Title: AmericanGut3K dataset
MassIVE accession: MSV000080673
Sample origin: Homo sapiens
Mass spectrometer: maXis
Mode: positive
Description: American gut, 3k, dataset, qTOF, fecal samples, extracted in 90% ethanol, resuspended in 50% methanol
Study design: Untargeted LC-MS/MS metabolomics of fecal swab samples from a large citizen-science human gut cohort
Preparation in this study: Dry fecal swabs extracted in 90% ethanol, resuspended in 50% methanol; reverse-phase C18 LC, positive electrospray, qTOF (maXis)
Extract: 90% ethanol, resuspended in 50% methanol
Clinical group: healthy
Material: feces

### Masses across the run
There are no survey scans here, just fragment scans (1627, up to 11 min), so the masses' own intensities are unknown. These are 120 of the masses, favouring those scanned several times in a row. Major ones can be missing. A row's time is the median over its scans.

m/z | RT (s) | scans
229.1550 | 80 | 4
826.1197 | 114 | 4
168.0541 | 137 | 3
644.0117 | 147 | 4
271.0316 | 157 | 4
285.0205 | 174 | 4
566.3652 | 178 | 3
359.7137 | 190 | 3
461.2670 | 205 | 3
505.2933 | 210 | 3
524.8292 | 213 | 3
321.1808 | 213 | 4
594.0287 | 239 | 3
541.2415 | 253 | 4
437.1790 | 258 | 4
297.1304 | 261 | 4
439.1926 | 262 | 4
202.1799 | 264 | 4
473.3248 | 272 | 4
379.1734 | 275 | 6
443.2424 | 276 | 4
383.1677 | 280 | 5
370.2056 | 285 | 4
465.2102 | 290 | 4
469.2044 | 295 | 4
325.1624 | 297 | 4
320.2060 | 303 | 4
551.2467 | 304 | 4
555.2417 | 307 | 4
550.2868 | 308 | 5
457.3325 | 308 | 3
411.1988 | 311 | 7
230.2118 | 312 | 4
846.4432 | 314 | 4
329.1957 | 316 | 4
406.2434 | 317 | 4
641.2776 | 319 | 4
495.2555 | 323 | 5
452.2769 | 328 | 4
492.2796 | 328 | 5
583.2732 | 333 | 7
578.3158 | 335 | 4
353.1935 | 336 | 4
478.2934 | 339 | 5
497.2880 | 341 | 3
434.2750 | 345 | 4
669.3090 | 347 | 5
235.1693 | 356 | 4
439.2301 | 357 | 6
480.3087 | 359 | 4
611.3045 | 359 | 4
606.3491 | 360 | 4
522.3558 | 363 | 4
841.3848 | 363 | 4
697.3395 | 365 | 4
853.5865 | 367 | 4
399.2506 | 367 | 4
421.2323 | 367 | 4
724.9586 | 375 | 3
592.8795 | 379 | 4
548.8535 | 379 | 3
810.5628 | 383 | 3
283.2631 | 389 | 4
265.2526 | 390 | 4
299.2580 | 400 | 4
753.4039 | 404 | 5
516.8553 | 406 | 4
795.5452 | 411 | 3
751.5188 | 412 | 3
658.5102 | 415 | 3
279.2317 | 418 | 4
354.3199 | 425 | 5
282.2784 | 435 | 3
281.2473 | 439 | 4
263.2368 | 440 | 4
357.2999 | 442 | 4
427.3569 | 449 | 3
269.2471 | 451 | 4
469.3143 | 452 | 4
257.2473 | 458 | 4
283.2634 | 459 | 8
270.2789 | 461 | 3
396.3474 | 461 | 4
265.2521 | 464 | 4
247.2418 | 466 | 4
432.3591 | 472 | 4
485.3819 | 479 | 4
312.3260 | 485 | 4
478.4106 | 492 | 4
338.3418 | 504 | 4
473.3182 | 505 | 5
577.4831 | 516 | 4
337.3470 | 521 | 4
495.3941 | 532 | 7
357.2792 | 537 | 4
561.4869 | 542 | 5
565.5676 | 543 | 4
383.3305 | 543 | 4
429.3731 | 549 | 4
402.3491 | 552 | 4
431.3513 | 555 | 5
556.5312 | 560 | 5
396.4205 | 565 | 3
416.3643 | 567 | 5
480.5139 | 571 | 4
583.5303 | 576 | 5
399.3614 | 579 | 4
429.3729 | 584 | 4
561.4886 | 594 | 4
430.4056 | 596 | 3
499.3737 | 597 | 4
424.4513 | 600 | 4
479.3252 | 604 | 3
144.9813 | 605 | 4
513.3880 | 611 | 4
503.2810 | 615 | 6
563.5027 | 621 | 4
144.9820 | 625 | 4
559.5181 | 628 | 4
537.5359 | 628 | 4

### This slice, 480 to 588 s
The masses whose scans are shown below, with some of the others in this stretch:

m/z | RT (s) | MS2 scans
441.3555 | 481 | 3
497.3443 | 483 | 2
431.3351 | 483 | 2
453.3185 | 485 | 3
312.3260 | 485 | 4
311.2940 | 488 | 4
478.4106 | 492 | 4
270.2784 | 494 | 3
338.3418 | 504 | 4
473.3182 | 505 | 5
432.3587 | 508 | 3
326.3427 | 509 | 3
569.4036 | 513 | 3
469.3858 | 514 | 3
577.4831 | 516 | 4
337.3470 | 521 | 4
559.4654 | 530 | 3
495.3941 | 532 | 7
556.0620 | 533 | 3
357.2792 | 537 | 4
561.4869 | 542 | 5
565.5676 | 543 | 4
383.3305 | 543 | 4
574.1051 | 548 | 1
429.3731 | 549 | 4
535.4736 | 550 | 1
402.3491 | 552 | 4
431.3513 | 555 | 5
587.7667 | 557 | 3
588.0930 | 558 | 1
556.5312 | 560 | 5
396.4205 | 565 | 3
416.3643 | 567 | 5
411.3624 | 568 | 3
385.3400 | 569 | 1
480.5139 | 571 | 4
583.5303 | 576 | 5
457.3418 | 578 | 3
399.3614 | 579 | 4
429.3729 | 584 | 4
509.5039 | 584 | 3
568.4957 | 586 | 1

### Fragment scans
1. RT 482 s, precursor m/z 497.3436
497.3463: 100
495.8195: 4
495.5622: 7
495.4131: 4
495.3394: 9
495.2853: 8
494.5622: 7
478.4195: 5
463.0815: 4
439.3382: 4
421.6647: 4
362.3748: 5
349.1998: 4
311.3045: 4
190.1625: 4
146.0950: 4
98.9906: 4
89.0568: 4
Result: Best ion formula, uncertain: C28H49O7+. This scan alone may not settle the call.

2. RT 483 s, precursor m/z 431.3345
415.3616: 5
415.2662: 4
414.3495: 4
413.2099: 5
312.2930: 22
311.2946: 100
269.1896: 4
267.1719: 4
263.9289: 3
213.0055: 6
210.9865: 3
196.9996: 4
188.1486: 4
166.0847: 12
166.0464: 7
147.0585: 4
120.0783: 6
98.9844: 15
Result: Tentatively 2-[2-(2-octadecanoyloxyethoxy)ethoxy]acetic acid, CCCCCCCCCCCCCCCCCC(=O)OCCOCCOCC(=O)O or a related isomer (C24H46O6, [M+H]+). Estimated probability 0.59.
Peaks: m/z 311.2946 C20H39O2+

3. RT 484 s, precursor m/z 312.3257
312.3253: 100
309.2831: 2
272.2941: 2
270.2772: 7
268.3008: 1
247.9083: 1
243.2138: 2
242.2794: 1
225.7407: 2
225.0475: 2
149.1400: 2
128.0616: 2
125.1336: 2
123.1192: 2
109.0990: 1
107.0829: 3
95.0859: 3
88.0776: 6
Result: Best ion formula, uncertain: C20H42NO+.

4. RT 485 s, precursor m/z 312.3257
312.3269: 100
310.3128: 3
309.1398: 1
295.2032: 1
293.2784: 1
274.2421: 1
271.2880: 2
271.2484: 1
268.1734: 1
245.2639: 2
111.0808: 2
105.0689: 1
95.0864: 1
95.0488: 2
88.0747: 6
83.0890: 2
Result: Ion C20H42NO+, likely [M+H]+ of C20H41NO; structure open.

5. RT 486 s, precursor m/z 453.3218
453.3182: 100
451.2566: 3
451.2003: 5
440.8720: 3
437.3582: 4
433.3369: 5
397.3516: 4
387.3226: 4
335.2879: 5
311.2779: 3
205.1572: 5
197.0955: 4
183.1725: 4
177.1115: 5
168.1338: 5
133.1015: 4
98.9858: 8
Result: Elutes with scan 2, and together they fit one molecule, C24H46O6, as [M+H]+ there and [M+Na]+ here. So this ion is probably C24H46NaO6+.

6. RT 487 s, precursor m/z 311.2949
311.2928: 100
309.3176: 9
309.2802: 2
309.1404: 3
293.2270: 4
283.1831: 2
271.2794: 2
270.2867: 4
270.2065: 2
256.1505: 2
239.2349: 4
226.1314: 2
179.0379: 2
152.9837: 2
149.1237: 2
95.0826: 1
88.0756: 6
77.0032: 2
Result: Best ion formula, uncertain: C20H39O2+.

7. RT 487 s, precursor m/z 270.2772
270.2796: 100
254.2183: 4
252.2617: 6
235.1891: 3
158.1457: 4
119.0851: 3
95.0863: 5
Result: Best ion formula, uncertain: C17H36NO+. This scan alone may not settle the call.

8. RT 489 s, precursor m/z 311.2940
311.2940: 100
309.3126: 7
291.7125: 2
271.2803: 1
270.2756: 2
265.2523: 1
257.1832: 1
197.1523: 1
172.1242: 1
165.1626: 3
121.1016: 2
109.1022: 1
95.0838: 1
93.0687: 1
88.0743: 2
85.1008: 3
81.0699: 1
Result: Ion C20H39O2+, likely [M+H]+ of C20H38O2; structure open.

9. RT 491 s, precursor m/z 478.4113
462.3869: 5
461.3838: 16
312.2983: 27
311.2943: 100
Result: The ion is C26H56NO6+. Much of the strong signal is not assigned to this ion.

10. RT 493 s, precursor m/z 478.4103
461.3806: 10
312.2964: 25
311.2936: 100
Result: The ion is C26H56NO6+. Much of the strong signal is not assigned to this ion.

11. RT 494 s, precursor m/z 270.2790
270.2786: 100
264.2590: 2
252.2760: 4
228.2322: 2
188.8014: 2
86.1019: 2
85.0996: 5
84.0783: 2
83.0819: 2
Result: The ion is C17H36NO+.

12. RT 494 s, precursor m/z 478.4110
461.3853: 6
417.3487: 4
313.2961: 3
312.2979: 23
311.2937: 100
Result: The ion is C26H56NO6+. Much of the strong signal is not assigned to this ion.

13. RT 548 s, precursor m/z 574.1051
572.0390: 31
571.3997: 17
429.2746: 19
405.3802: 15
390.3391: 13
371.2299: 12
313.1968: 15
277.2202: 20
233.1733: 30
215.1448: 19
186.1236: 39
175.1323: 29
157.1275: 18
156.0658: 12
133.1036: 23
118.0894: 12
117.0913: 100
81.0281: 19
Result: Fragments with one fitting formula: 156.0658 C7H10NO3+, 117.0913 C6H13O2+.

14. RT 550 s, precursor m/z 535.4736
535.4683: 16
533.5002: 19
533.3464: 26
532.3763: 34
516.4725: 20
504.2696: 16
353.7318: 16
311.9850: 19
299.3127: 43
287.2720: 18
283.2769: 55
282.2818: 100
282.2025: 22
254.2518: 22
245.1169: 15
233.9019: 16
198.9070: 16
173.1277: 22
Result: Unassigned.

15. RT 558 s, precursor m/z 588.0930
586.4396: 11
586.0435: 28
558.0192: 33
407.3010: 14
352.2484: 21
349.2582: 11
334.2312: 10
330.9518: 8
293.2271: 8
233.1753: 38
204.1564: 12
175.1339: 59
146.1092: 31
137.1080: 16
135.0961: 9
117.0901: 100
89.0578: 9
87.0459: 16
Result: No annotation.

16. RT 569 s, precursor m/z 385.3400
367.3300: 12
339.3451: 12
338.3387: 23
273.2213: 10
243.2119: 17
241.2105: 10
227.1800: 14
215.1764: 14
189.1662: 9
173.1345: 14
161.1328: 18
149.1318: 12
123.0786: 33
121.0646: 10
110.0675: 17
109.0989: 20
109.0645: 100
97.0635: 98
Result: Fragments with one fitting formula: 161.1328 C12H17+, 149.1318 C11H17+, 121.0646 C8H9O+.

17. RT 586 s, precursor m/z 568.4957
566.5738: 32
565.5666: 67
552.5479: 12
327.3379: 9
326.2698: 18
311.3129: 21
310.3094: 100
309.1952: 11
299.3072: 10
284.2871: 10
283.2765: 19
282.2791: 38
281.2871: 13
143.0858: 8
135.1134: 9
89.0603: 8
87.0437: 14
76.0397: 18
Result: Best ion formula, uncertain: C34H66NO5+. This scan alone may not settle the call.

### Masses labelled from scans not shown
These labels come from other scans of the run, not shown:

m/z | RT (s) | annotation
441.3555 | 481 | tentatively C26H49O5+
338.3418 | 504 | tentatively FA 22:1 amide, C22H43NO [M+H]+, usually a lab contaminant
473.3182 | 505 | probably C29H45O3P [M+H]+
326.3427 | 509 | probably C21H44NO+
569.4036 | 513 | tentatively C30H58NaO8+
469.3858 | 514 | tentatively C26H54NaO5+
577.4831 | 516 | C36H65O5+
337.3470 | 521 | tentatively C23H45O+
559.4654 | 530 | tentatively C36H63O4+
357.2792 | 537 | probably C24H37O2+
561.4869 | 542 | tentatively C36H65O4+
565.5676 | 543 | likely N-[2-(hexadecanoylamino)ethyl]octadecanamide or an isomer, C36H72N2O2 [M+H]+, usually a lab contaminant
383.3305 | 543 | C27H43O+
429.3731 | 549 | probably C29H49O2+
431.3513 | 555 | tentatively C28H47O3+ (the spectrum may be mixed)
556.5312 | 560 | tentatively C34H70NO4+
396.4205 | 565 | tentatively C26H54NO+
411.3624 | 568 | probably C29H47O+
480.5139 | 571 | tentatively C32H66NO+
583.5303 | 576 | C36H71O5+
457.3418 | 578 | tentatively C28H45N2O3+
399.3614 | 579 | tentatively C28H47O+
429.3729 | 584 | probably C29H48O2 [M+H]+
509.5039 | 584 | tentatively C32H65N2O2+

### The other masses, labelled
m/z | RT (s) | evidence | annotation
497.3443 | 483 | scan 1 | tentatively C28H49O7+
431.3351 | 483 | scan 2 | tentatively 2-[2-(2-octadecanoyloxyethoxy)ethoxy]acetic acid or an isomer, C24H46O6 [M+H]+, usually a lab contaminant
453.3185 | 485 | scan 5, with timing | probably [M+Na]+ of the molecule that gives 431.3351 (C24H46O6), usually a lab contaminant
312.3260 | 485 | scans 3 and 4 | probably C20H41NO [M+H]+
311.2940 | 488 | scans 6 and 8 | probably C20H38O2 [M+H]+
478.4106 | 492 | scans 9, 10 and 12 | probably C26H56NO6+ (the spectrum may be mixed)
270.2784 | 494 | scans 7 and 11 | tentatively C17H36NO+
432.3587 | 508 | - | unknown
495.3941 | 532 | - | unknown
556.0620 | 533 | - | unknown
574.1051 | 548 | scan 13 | unknown
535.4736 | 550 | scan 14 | unknown
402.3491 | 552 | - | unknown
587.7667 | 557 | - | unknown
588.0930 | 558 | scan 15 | unknown
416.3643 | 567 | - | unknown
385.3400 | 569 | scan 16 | unknown
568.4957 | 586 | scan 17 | tentatively C34H66NO5+

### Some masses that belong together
- At 483 s, 2 masses probably come from one molecule, tentatively 2-[2-(2-octadecanoyloxyethoxy)ethoxy]acetic acid or an isomer (C24H46O6), usually a lab contaminant: 431.3351 [M+H]+ and 453.3185 [M+Na]+.